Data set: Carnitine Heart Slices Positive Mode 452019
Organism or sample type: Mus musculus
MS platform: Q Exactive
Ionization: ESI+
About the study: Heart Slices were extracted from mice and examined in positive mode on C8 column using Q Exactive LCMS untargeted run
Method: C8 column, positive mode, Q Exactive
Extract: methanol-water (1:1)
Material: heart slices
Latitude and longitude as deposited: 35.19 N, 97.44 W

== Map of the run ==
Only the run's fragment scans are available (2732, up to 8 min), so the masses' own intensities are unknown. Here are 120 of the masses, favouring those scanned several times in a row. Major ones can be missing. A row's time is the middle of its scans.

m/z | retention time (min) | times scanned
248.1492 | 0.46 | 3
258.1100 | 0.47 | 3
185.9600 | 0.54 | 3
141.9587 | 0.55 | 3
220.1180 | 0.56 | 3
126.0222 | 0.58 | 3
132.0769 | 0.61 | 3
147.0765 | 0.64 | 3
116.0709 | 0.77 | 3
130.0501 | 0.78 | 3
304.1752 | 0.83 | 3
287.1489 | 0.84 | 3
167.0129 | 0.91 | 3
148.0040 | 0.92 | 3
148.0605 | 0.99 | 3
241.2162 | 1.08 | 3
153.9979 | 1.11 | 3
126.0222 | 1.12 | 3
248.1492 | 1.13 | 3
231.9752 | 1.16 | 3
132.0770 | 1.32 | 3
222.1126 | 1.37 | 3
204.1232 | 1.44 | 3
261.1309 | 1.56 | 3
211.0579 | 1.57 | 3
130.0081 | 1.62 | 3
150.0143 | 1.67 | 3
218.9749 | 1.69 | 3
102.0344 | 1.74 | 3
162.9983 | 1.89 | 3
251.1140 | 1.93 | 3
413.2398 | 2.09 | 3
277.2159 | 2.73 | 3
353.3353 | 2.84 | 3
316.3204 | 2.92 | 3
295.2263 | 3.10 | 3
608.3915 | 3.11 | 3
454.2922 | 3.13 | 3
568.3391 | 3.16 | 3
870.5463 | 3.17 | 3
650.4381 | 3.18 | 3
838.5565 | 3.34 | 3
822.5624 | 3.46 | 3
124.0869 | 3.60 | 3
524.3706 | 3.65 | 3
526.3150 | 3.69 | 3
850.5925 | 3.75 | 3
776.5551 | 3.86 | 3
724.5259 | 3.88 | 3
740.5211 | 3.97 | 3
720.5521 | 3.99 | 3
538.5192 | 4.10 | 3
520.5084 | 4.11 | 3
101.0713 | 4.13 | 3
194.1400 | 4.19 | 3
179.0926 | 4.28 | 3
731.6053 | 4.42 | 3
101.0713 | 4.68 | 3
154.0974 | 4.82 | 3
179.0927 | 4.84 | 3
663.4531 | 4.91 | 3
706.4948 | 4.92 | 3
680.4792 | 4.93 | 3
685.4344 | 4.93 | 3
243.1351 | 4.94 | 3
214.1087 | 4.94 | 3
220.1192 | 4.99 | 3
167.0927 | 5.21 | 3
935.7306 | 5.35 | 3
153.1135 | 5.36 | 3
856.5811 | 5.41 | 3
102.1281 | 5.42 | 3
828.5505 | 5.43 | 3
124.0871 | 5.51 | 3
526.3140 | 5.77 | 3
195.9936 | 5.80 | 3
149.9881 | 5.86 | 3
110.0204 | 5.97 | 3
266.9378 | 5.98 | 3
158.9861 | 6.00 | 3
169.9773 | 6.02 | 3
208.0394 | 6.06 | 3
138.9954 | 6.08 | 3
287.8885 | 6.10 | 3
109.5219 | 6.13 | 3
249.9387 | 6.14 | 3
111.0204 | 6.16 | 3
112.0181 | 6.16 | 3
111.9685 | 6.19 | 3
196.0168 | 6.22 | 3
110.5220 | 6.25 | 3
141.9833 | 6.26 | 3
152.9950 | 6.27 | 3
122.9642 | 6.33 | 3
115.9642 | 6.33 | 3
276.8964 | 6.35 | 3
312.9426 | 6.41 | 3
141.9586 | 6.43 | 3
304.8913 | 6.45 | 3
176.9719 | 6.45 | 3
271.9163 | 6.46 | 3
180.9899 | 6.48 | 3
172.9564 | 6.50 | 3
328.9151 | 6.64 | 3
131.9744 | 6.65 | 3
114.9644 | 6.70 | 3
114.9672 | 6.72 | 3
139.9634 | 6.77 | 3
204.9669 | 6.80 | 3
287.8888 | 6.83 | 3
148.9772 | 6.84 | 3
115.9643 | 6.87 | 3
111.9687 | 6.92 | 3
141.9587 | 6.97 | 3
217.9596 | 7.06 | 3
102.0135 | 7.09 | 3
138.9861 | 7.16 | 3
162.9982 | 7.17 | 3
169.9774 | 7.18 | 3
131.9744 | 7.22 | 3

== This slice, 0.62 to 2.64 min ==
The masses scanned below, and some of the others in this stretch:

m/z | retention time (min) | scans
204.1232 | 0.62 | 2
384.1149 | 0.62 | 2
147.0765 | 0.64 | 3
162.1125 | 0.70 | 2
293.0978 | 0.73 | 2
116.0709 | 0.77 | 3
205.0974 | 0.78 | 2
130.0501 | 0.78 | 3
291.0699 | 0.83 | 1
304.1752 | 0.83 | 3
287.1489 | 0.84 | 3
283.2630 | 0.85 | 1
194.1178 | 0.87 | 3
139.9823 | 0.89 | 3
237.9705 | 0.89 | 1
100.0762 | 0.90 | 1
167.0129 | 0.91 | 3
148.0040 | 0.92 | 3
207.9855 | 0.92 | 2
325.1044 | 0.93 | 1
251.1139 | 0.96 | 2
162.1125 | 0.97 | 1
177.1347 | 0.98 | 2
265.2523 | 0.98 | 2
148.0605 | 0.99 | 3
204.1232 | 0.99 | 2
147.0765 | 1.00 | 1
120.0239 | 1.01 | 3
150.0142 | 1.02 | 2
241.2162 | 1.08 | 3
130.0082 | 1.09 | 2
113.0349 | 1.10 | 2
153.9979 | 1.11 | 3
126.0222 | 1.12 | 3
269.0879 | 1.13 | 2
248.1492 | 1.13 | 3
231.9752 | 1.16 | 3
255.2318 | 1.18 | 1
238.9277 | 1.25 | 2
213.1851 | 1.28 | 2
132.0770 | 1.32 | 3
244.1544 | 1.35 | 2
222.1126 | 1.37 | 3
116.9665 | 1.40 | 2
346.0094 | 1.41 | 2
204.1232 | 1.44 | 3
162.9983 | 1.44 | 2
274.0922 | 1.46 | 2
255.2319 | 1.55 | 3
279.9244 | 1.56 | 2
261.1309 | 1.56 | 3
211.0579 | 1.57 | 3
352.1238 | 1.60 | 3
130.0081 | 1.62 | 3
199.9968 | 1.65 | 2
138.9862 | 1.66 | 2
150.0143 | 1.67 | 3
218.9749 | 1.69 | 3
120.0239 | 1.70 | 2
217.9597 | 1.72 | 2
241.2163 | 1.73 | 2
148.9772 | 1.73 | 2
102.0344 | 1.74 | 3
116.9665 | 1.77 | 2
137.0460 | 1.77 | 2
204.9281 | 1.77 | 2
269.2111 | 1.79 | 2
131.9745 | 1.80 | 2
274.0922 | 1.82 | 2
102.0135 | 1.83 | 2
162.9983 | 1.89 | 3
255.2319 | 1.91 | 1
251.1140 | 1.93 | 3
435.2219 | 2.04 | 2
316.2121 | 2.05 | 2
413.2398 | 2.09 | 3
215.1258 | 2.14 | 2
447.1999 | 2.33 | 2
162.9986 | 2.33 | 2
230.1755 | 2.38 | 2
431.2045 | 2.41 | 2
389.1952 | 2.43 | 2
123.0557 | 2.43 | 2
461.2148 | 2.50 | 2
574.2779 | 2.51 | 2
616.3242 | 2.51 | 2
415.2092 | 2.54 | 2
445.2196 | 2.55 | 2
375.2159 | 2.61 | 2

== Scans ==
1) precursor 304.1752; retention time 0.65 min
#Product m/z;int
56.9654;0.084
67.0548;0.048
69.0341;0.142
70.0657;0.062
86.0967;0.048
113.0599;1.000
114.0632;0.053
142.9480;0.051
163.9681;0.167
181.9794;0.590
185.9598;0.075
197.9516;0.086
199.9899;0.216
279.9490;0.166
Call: Likely C=C(C)C(=O)OCCOCCOCCOC(=O)C(=C)C (C14H22O6, [M+NH4]+).
Fragment ions:
  m/z 67.0548 C5H7+
  m/z 69.0341 C4H5O+ (*C(=O)C(=C)C)
  m/z 113.0599 C6H9O2+ (*CCOC(=O)C(=C)C)
Chance of each structure for C14H22O6 [M+NH4]+:
  C=C(C)C(=O)OCCOCCOCCOC(=O)C(=C)C 0.71
  not listed 0.29

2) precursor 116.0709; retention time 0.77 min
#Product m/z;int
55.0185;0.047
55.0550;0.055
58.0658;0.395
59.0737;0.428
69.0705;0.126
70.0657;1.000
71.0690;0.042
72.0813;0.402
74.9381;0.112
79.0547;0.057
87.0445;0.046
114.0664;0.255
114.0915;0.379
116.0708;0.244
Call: Composition C5H10NO2+; not identified further. Possibly formed in the source.
Fragment ions:
  m/z 55.0185 C3H3O+ loss of C2H7NO
  m/z 55.0550 C4H7+ loss of CH3NO2
  m/z 58.0658 C3H8N+ loss of C2H2O2
  m/z 70.0657 C4H8N+ loss of CH2O2
  m/z 72.0813 C4H10N+ loss of CO2
  m/z 87.0445 C4H7O2+ loss of CH3N
  m/z 116.0708 C5H10NO2+ (precursor)

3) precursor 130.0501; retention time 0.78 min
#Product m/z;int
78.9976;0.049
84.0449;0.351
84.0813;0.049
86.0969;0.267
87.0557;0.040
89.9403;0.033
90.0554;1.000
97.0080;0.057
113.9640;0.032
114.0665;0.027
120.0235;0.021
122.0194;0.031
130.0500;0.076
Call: Composition C5H8NO3+; not identified further.
Fragment ions:
  m/z 84.0449 C4H6NO+ loss of CH2O2
  m/z 130.0500 C5H8NO3+ (precursor)
Chance of each structure for C5H7NO3 [M+H]+:
  Pyroglutamic acid, O=C1CCC(C(=O)O)N1 0.13
  not listed 0.87

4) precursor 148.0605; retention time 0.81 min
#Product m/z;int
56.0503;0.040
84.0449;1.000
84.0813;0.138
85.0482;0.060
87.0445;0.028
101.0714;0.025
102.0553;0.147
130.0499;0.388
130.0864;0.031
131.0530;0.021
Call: Level 2: glutamic acid | C5H9NO4 | [M+H]+ | NC(CCC(=O)O)C(=O)O. Belongs to Carboxylic acids and derivatives.
Fragment ions:
  m/z 56.0503 C3H6N+ loss of C2H4O4
  m/z 84.0449 C4H6NO+ loss of CH2O2 + H2O
  m/z 102.0553 C4H8NO2+ loss of CH2O2
  m/z 130.0499 C5H8NO3+ loss of H2O

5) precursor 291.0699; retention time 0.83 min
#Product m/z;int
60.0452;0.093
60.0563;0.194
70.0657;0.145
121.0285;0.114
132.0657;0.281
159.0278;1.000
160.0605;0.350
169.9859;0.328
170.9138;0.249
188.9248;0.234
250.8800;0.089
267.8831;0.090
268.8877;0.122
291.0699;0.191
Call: Tentatively Inosine, O=c1nc[nH]c2c1ncn2C1OC(CO)C(O)C1O or a related isomer (C10H12N4O5, [M+Na]+). This scan alone may not settle the call.
Fragment ions:
  m/z 60.0452 C2H6NO+
  m/z 70.0657 C4H8N+
  m/z 121.0285 C7H5O2+
  m/z 132.0657 C5H10NO3+
  m/z 159.0278 C5H4N4NaO+
  m/z 160.0605 C6H10NO4+
  m/z 291.0699 C10H12N4NaO5+ (precursor)
Chance of each structure for C10H12N4O5 [M+Na]+:
  Inosine, O=c1nc[nH]c2c1ncn2C1OC(CO)C(O)C1O 0.25
  O=C1N=CN=C2C1C=NN2C1OC(CO)C(O)C1O 0.04
  not listed 0.71

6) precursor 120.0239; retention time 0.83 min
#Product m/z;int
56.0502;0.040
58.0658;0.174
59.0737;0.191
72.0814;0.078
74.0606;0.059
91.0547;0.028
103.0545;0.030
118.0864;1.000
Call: Not annotated.

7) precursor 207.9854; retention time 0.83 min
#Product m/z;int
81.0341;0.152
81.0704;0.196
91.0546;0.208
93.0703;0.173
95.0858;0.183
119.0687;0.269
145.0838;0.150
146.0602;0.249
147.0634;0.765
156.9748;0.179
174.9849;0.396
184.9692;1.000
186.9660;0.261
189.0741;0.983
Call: Unknown.

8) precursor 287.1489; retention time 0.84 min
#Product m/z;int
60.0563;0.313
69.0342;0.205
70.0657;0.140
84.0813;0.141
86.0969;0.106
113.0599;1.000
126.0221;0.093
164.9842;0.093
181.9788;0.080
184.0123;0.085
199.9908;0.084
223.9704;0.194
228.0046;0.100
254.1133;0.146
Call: Elutes with scan 1, and the two masses fit one molecule, C14H22O6, as [M+NH4]+ there and [M+H]+ here. Going by this scan only: Fragments with one fitting formula: 113.0599 C6H9O2+, 86.0969 C5H12N+, 84.0813 C5H10N+, 70.0657 C4H8N+, 69.0342 C4H5O+.

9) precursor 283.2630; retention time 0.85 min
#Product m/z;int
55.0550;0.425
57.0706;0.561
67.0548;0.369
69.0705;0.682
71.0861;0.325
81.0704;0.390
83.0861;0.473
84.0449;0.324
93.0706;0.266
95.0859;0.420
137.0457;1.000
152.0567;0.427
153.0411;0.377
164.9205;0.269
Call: Composition C18H35O2+; not identified further.
Fragment ions:
  m/z 55.0550 C4H7+
  m/z 57.0706 C4H9+
  m/z 67.0548 C5H7+
  m/z 69.0705 C5H9+
  m/z 71.0861 C5H11+
  m/z 81.0704 C6H9+
  m/z 83.0861 C6H11+
  m/z 93.0706 C7H9+
  m/z 95.0859 C7H11+

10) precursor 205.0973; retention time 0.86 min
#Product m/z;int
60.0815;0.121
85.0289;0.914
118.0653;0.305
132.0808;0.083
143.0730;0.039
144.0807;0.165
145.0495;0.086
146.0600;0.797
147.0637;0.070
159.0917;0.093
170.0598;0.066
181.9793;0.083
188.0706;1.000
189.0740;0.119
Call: Formula C11H12N2O2, ion [M+H]+. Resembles Tryptophan (c1ccc2[nH]cc(CC(N)C(=O)O)c2c1) but not peak for peak; possibly an isomer. The isomer O=C(O)CNCc1c[nH]c2ccccc12 fits about as well. Compound class: Organoheterocyclic compounds > Indoles and derivatives.
Fragment ions:
  m/z 118.0653 C8H8N+ loss of C3H5NO2
  m/z 132.0808 C9H10N+ loss of C2H3NO2
  m/z 144.0807 C10H10N+ loss of CH3NO2
  m/z 146.0600 C9H8NO+ loss of C2H5NO
  m/z 159.0917 C10H11N2+ loss of CH2O2
  m/z 170.0598 C11H8NO+ loss of H2O + NH3
  m/z 188.0706 C11H10NO2+ loss of NH3

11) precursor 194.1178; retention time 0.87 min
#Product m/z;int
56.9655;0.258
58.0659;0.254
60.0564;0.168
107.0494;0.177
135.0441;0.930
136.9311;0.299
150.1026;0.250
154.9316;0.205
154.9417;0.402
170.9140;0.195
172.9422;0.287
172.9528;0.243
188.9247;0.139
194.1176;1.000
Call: Ion C11H16NO2+, likely [M+H]+ of C11H15NO2; structure open.

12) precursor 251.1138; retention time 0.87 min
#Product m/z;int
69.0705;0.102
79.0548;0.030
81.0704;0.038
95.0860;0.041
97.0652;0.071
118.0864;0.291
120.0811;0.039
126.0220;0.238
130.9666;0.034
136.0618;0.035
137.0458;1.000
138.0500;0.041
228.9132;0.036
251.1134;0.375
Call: Formula candidates: C11H15N4O3+ 0.73. If C11H15N4O3+: fragment formulas: 137.0458 C5H5N4O+, 118.0864 C5H12NO2+, 97.0652 C6H9O+, 95.0860 C7H11+, 69.0705 C5H9+.

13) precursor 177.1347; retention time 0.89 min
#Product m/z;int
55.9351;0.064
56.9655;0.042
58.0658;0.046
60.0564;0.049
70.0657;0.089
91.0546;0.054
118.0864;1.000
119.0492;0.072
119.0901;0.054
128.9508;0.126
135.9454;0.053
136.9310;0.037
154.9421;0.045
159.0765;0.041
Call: Best ion formula, uncertain: C6H17N4O2+. This spectrum alone may not be enough to confirm it.
Fragment ions:
  m/z 58.0658 C3H8N+
  m/z 70.0657 C4H8N+
  m/z 118.0864 C5H12NO2+ loss of CH5N3
Chance of each structure for C6H16N4O2 [M+H]+:
  NC(N)=NCCNCC(O)CO (in silico) 0.11
  2-[(4S)-4-amino-5,5-dihydroxypentyl]guanidine, NC(N)=NCCCC(N)C(O)O 0.04
  not listed 0.85

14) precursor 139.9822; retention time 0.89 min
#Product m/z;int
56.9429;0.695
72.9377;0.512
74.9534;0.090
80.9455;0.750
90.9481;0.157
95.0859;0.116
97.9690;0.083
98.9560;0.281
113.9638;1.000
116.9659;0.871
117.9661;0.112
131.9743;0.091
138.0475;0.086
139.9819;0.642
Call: Reads as inorganic or metal-containing ion.

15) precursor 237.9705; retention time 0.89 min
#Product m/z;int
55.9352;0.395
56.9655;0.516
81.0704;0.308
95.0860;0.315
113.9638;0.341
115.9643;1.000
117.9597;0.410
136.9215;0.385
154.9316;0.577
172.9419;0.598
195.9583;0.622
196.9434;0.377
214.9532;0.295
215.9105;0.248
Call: Reads as inorganic or metal-containing ion.

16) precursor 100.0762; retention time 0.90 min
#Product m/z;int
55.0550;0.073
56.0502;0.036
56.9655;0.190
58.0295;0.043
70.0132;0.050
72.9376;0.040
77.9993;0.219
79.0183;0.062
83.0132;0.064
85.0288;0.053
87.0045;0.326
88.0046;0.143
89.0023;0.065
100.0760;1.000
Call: Ion C5H10NO+, likely [M+H]+ of C5H9NO; structure open.

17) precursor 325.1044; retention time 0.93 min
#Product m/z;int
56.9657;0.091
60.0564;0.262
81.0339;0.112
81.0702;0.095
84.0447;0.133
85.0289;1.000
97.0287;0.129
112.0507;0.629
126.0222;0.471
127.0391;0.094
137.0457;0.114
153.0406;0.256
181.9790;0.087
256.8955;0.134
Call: Best ion formula, uncertain: C14H22KO6+. This ion alone may not settle the call.
Fragment ions:
  m/z 81.0339 C5H5O+
  m/z 81.0702 C6H9+
  m/z 85.0289 C4H5O2+
  m/z 97.0287 C5H5O2+
  m/z 127.0391 C6H7O3+
  m/z 137.0457 C4H9O5+
  m/z 153.0406 C4H9O6+

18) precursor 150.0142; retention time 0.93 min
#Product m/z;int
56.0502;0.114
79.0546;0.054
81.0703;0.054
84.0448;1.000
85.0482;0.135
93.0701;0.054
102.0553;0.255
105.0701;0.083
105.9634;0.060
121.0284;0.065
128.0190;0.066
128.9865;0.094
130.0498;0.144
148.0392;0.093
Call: Unknown.

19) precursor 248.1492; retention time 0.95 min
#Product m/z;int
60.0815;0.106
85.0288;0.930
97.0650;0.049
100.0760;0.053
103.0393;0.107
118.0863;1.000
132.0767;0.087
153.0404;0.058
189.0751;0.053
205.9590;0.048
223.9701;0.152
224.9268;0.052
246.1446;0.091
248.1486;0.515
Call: Fragments are those of a acylcarnitine. Mass fits CAR 4:0;O, C11H21NO5, as [M+H]+.
Fragment ions:
  m/z 60.0815 C3H10N+
  m/z 85.0288 C4H5O2+
  m/z 97.0650 C6H9O+
  m/z 100.0760 C5H10NO+
  m/z 103.0393 C4H7O3+
  m/z 118.0863 C5H12NO2+
  m/z 248.1486 C11H22NO5+ (precursor)

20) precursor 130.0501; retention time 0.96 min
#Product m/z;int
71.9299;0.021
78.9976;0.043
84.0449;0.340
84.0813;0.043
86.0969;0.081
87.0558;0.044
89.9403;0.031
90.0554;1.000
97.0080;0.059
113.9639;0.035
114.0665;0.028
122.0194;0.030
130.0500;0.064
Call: Composition C5H8NO3+; not identified further.
Fragment ions:
  m/z 84.0449 C4H6NO+ loss of CH2O2
  m/z 130.0500 C5H8NO3+ (precursor)
Chance of each structure for C5H7NO3 [M+H]+:
  Pyroglutamic acid, O=C1CCC(C(=O)O)N1 0.13
  not listed 0.87

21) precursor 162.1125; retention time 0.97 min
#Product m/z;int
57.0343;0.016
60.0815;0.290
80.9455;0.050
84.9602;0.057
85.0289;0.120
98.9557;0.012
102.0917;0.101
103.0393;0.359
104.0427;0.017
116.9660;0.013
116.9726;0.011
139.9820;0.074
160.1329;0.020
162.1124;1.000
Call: C7H15NO3, seen as [M+H]+. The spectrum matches Carnitine, C[N+](C)(C)CC(O)CC(=O)[O-] (MSI level 2). A positional isomer or stereoisomer could give the same spectrum. Compound class: Organic nitrogen compounds > Organonitrogen compounds.
Fragment ions:
  m/z 57.0343 C3H5O+
  m/z 60.0815 C3H10N+ protonated trimethylamine
  m/z 85.0289 C4H5O2+ acylcarnitine marker
  m/z 102.0917 C5H12NO+ loss of C2H4O2
  m/z 103.0393 C4H7O3+ loss of C3H9N
  m/z 162.1124 C7H16NO3+ (precursor)

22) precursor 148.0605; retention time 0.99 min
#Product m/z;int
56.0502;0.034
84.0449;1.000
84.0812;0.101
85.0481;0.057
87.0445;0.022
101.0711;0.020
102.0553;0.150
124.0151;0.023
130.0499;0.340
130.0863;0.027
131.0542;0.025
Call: Neutral formula C5H9NO4 ([M+H]+); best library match glutamic acid, SMILES NC(CCC(=O)O)C(=O)O. Belongs to Organic acids and derivatives / Carboxylic acids and derivatives.
Fragment ions:
  m/z 56.0502 C3H6N+ loss of C2H4O4
  m/z 84.0449 C4H6NO+ loss of CH2O2 + H2O
  m/z 102.0553 C4H8NO2+ loss of CH2O2
  m/z 130.0499 C5H8NO3+ loss of H2O

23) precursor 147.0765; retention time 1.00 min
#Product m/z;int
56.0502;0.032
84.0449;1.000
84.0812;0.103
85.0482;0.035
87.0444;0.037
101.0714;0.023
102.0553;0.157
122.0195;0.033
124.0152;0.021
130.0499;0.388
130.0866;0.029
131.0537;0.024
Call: Glutamine, C5H10N2O3, [M+H]+, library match (level 2). SMILES N=C(O)CCC(N)C(=O)O. Belongs to Organic acids and derivatives > Carboxylic acids and derivatives.
Fragment ions:
  m/z 56.0502 C3H6N+ loss of C2H5NO3
  m/z 84.0449 C4H6NO+ loss of CH5NO2
  m/z 101.0714 C4H9N2O+ loss of CH2O2
  m/z 102.0553 C4H8NO2+ loss of CH3NO
  m/z 130.0499 C5H8NO3+ loss of NH3

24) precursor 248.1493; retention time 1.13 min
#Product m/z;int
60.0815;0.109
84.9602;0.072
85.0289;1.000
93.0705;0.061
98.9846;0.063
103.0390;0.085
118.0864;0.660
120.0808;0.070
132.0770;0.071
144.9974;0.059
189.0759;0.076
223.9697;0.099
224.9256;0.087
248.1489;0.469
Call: Lipid: CAR 4:0;O (C11H21NO5, [M+H]+).
Fragment ions:
  m/z 60.0815 C3H10N+
  m/z 85.0289 C4H5O2+
  m/z 93.0705 C7H9+
  m/z 103.0390 C4H7O3+
  m/z 118.0864 C5H12NO2+
  m/z 120.0808 C8H10N+
  m/z 189.0759 C8H13O5+ loss of C3H9N
  m/z 248.1489 C11H22NO5+ (precursor)

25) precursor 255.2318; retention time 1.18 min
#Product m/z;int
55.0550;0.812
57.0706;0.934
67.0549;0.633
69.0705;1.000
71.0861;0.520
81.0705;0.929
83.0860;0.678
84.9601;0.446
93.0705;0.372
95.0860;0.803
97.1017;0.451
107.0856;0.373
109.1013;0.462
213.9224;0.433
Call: Composition C16H31O2+; not identified further. Class: Fatty Acyls.
Fragment ions:
  m/z 55.0550 C4H7+
  m/z 57.0706 C4H9+
  m/z 67.0549 C5H7+
  m/z 69.0705 C5H9+
  m/z 71.0861 C5H11+
  m/z 81.0705 C6H9+
  m/z 83.0860 C6H11+
  m/z 93.0705 C7H9+
  m/z 95.0860 C7H11+
  m/z 97.1017 C7H13+
  m/z 107.0856 C8H11+
  m/z 109.1013 C8H13+

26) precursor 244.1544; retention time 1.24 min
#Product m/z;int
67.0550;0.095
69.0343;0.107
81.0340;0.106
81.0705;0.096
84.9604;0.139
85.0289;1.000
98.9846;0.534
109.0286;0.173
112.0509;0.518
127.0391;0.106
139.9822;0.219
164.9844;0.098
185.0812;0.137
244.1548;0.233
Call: Lipid: CAR 5:1 (C12H21NO4, [M+H]+).
Fragment ions:
  m/z 67.0550 C5H7+
  m/z 69.0343 C4H5O+
  m/z 81.0340 C5H5O+
  m/z 81.0705 C6H9+
  m/z 85.0289 C4H5O2+
  m/z 109.0286 C6H5O2+
  m/z 127.0391 C6H7O3+
  m/z 185.0812 C9H13O4+ loss of C3H9N
  m/z 244.1548 C12H22NO4+ (precursor)

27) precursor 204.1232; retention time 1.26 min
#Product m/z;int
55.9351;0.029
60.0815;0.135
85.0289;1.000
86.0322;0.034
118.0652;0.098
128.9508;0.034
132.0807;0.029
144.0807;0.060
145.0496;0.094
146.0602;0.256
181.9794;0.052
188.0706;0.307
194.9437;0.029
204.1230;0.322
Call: Composition C9H18NO4+; not identified further.
Fragment ions:
  m/z 60.0815 C3H10N+
  m/z 85.0289 C4H5O2+
  m/z 118.0652 C8H8N+
  m/z 145.0496 C6H9O4+ loss of C3H9N
  m/z 204.1230 C9H18NO4+ (precursor)

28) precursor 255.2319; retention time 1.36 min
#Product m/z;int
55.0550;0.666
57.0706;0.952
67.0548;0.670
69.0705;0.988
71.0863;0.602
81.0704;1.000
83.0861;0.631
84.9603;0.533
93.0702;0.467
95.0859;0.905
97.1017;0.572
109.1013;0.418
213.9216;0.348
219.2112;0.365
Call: Composition C16H31O2+; not identified further.
Fragment ions:
  m/z 55.0550 C4H7+
  m/z 57.0706 C4H9+
  m/z 67.0548 C5H7+
  m/z 69.0705 C5H9+
  m/z 71.0863 C5H11+
  m/z 81.0704 C6H9+
  m/z 83.0861 C6H11+
  m/z 93.0702 C7H9+
  m/z 95.0859 C7H11+
  m/z 97.1017 C7H13+
  m/z 109.1013 C8H13+
  m/z 219.2112 C16H27+ loss of 2 H2O

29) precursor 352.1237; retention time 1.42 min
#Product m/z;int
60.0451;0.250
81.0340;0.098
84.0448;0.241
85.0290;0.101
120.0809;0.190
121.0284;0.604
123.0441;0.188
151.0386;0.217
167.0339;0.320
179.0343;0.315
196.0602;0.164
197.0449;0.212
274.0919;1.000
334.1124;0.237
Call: Level 3: related to the [M+H]+ ion of Aceneuramic acid, CC(=O)NC(C(O)CC(=O)C(=O)O)C(O)C(O)C(O)CO, with +C2H2O (+42.0106 Da). Formula C13H21NO10, [M+H]+. The link is tentative.
Fragment ions:
  m/z 60.0451 C2H6NO+
  m/z 81.0340 C5H5O+
  m/z 84.0448 C4H6NO+
  m/z 85.0290 C4H5O2+
  m/z 121.0284 C7H5O2+
  m/z 123.0441 C7H7O2+
  m/z 151.0386 C8H7O3+
  m/z 167.0339 C8H7O4+
  m/z 179.0343 C9H7O4+
  m/z 274.0919 C11H16NO7+ loss of C2H6O3

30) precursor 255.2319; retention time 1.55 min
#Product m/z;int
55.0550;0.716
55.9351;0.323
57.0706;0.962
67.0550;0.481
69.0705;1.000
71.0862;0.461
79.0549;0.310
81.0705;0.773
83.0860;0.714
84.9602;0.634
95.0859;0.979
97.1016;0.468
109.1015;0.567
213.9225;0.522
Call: Composition C16H31O2+; not identified further. Class: Fatty Acyls.
Fragment ions:
  m/z 55.0550 C4H7+
  m/z 57.0706 C4H9+
  m/z 67.0550 C5H7+
  m/z 69.0705 C5H9+
  m/z 71.0862 C5H11+
  m/z 79.0549 C6H7+
  m/z 81.0705 C6H9+
  m/z 83.0860 C6H11+
  m/z 95.0859 C7H11+
  m/z 97.1016 C7H13+
  m/z 109.1015 C8H13+

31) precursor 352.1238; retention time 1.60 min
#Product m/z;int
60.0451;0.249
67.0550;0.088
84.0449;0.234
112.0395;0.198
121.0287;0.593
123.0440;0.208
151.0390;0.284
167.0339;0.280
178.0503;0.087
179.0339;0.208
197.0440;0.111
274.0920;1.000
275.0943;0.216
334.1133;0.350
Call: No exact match. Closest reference: Aceneuramic acid, CC(=O)NC(C(O)CC(=O)C(=O)O)C(O)C(O)C(O)CO ([M+H]+ 310.1133), shifted by +42.0106 (+C2H2O). Likely C13H21NO10, observed as [M+H]+. Treat the relationship as a lead only.
Fragment ions:
  m/z 60.0451 C2H6NO+
  m/z 67.0550 C5H7+
  m/z 84.0449 C4H6NO+
  m/z 112.0395 C5H6NO2+
  m/z 121.0287 C7H5O2+
  m/z 123.0440 C7H7O2+
  m/z 151.0390 C8H7O3+
  m/z 167.0339 C8H7O4+
  m/z 178.0503 C9H8NO3+
  m/z 179.0339 C9H7O4+
  m/z 274.0920 C11H16NO7+ loss of C2H6O3
  m/z 334.1133 C13H20NO9+ loss of H2O

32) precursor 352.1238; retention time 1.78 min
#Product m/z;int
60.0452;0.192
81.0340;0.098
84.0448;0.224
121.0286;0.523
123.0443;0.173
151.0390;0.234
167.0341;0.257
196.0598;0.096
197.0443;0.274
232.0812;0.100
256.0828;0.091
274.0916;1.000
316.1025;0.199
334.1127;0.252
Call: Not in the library, but it fragments like Aceneuramic acid (CC(=O)NC(C(O)CC(=O)C(=O)O)C(O)C(O)C(O)CO) offset by +42.0106 = +C2H2O. That gives C13H21NO10 ([M+H]+). The scaffold is a hypothesis.
Fragment ions:
  m/z 60.0452 C2H6NO+
  m/z 81.0340 C5H5O+
  m/z 84.0448 C4H6NO+
  m/z 121.0286 C7H5O2+
  m/z 123.0443 C7H7O2+
  m/z 151.0390 C8H7O3+
  m/z 167.0341 C8H7O4+
  m/z 232.0812 C9H14NO6+
  m/z 256.0828 C11H14NO6+
  m/z 274.0916 C11H16NO7+ loss of C2H6O3
  m/z 316.1025 C13H18NO8+ loss of 2 H2O
  m/z 334.1127 C13H20NO9+ loss of H2O

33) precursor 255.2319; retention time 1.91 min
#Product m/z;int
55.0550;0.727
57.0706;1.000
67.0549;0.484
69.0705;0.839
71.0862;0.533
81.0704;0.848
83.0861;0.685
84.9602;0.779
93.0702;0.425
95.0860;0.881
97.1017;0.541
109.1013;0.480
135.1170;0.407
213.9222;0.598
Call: Composition C16H31O2+; not identified further.
Fragment ions:
  m/z 55.0550 C4H7+
  m/z 57.0706 C4H9+
  m/z 67.0549 C5H7+
  m/z 69.0705 C5H9+
  m/z 71.0862 C5H11+
  m/z 81.0704 C6H9+
  m/z 83.0861 C6H11+
  m/z 93.0702 C7H9+
  m/z 95.0860 C7H11+
  m/z 97.1017 C7H13+
  m/z 109.1013 C8H13+
  m/z 135.1170 C10H15+

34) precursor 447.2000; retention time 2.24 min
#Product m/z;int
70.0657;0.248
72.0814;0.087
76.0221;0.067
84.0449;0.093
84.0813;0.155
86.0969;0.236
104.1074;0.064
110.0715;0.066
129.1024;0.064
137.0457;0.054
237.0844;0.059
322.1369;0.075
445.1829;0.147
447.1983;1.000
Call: Level 4: C26H24F2N4O | [M+H]+.
Fragment ions:
  m/z 70.0657 C4H8N+
  m/z 72.0814 C4H10N+
  m/z 84.0449 C4H6NO+
  m/z 84.0813 C5H10N+
  m/z 86.0969 C5H12N+
  m/z 104.1074 C5H14NO+
  m/z 110.0715 C5H8N3+
  m/z 129.1024 C6H13N2O+
  m/z 137.0457 C5H5N4O+
  m/z 237.0844 C12H11F2N2O+
  m/z 322.1369 C19H17FN3O+
  m/z 447.1983 C26H25F2N4O+ (precursor)

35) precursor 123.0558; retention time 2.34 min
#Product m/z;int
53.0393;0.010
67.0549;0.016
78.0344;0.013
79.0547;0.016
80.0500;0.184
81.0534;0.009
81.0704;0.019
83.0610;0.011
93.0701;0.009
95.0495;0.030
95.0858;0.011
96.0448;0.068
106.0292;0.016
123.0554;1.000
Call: Level 3: C6H6N2O | [M+H]+ | Nicotinamide or isomer | NC(=O)c1cccnc1 The isomer Isonicotinamide (NC(=O)c1ccncc1) fits about as well. Belongs to Organoheterocyclic compounds / Pyridines and derivatives.
Fragment ions:
  m/z 53.0393 C4H5+ loss of C2H2N2O
  m/z 78.0344 C5H4N+ loss of CH3NO
  m/z 80.0500 C5H6N+ loss of HNCO
  m/z 96.0448 C5H6NO+ loss of HCN
  m/z 106.0292 C6H4NO+ loss of NH3
  m/z 123.0554 C6H7N2O+ (precursor)

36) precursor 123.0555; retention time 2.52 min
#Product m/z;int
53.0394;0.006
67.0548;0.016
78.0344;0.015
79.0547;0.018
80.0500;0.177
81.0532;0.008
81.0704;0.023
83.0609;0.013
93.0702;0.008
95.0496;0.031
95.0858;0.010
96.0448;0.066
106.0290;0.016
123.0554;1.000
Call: Formula C6H6N2O, ion [M+H]+. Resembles Nicotinamide (c1ncccc1C(N)=O) but not peak for peak; possibly an isomer. Ambiguous: Isonicotinamide (NC(=O)c1ccncc1) fits too. Class: Organoheterocyclic compounds > Pyridines and derivatives.
Fragment ions:
  m/z 53.0394 C4H5+ loss of C2H2N2O
  m/z 78.0344 C5H4N+ loss of CH3NO
  m/z 80.0500 C5H6N+ loss of HNCO
  m/z 96.0448 C5H6NO+ loss of HCN
  m/z 106.0290 C6H4NO+ loss of NH3
  m/z 123.0554 C6H7N2O+ (precursor)

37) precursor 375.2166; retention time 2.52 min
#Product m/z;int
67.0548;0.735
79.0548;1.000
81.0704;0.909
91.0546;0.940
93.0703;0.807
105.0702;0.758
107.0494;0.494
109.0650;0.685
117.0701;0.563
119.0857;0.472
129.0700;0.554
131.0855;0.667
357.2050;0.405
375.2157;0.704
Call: Composition C22H31O5+; not identified further.
Fragment ions:
  m/z 67.0548 C5H7+
  m/z 79.0548 C6H7+
  m/z 81.0704 C6H9+
  m/z 91.0546 C7H7+
  m/z 93.0703 C7H9+
  m/z 105.0702 C8H9+
  m/z 107.0494 C7H7O+
  m/z 109.0650 C7H9O+
  m/z 117.0701 C9H9+
  m/z 119.0857 C9H11+
  m/z 129.0700 C10H9+
  m/z 131.0855 C10H11+
  m/z 375.2157 C22H31O5+ (precursor)

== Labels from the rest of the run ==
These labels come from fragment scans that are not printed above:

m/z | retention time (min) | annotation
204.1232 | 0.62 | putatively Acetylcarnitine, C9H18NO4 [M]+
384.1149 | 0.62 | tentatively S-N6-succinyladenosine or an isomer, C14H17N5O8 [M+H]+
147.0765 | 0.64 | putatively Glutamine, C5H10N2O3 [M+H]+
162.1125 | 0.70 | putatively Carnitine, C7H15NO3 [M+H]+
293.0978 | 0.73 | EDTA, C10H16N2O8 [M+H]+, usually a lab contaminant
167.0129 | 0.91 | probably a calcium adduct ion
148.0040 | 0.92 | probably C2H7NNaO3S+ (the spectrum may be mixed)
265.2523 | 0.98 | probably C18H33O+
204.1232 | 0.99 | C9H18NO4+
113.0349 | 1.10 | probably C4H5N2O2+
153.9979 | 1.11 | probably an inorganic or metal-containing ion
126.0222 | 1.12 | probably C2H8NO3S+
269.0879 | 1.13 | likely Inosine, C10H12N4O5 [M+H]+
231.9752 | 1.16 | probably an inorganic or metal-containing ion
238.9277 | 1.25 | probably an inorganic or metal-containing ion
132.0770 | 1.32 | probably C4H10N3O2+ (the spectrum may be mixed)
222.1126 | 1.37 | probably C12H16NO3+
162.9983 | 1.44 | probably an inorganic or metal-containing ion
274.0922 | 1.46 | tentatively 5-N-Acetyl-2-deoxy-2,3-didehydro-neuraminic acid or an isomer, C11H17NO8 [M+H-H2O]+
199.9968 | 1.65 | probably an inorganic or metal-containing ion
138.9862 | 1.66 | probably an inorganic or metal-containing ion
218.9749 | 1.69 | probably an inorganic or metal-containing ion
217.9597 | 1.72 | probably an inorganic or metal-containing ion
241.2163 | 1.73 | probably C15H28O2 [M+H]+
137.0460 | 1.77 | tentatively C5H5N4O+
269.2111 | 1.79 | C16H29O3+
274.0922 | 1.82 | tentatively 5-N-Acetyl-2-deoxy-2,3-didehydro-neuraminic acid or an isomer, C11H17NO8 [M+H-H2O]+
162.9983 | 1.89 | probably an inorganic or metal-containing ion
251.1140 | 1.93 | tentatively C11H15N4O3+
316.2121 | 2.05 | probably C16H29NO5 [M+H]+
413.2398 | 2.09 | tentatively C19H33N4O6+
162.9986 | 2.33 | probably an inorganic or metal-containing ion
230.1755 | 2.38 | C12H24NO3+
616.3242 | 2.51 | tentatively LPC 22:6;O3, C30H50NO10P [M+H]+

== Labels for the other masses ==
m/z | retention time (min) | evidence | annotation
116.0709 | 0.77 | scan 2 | C5H10NO2+
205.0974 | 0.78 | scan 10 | tentatively Tryptophan or an isomer, C11H12N2O2 [M+H]+
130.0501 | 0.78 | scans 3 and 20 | C5H8NO3+
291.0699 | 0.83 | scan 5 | tentatively Inosine or an isomer, C10H12N4O5 [M+Na]+
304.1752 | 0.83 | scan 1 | likely C=C(C)C(=O)OCCOCCOCCOC(=O)C(=C)C, C14H22O6 [M+NH4]+, usually a lab contaminant
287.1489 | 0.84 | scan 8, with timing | probably [M+H]+ of the molecule that gives 304.1752 (likely C=C(C)C(=O)OCCOCCOCCOC(=O)C(=C)C), usually a lab contaminant
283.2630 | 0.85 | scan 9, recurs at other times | C18H35O2+ (perhaps background, or a peak's tail)
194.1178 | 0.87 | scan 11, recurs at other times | probably C11H15NO2 [M+H]+ (perhaps background, or a peak's tail)
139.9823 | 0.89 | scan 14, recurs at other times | probably an inorganic or metal-containing ion (perhaps background, or a peak's tail)
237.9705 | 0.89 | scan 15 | probably an inorganic or metal-containing ion
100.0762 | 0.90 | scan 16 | probably C5H9NO [M+H]+
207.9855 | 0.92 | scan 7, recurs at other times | unlabelled (perhaps background, or a peak's tail)
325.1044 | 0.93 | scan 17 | tentatively C14H22KO6+
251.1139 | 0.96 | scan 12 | unlabelled
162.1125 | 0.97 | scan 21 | putatively Carnitine, C7H15NO3 [M+H]+
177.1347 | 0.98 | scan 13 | tentatively C6H17N4O2+
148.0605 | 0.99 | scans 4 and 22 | putatively glutamic acid, C5H9NO4 [M+H]+
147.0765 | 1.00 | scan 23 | putatively Glutamine, C5H10N2O3 [M+H]+
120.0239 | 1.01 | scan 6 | unlabelled
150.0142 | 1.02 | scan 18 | unlabelled
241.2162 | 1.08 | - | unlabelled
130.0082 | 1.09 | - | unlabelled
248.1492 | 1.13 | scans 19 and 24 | CAR 4:0;O, C11H21NO5 [M+H]+
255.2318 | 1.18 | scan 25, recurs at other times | C16H31O2+ (perhaps background, or a peak's tail)
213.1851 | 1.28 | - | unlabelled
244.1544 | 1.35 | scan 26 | CAR 5:1, C12H21NO4 [M+H]+
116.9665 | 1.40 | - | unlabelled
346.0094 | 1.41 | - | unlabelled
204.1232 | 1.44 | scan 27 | C9H18NO4+
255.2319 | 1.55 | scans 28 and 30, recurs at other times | C16H31O2+ (perhaps background, or a peak's tail)
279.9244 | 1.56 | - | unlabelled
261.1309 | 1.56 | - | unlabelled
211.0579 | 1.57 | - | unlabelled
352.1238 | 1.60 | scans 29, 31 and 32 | probably C13H21NO10 [M+H]+
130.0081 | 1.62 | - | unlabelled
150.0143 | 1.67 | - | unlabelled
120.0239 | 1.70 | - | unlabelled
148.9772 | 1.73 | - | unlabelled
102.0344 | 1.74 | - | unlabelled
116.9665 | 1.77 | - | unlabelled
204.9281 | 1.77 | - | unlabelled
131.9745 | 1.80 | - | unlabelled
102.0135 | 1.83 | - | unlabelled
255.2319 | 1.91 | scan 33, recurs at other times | C16H31O2+ (perhaps background, or a peak's tail)
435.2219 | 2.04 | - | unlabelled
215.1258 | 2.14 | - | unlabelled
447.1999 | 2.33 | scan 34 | probably C26H24F2N4O [M+H]+
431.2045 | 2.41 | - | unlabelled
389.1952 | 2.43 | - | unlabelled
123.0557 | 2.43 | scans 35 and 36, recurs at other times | tentatively Nicotinamide or an isomer, C6H6N2O [M+H]+ (perhaps background, or a peak's tail)
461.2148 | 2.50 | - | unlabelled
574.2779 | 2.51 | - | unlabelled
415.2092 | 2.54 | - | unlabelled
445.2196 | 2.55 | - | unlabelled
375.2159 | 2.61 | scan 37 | C22H31O5+

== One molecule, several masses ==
- At 0.83 min, 2 masses probably come from one molecule, likely C=C(C)C(=O)OCCOCCOCCOC(=O)C(=C)C (C14H22O6), usually a lab contaminant: 304.1752 [M+NH4]+ and 287.1489 [M+H]+.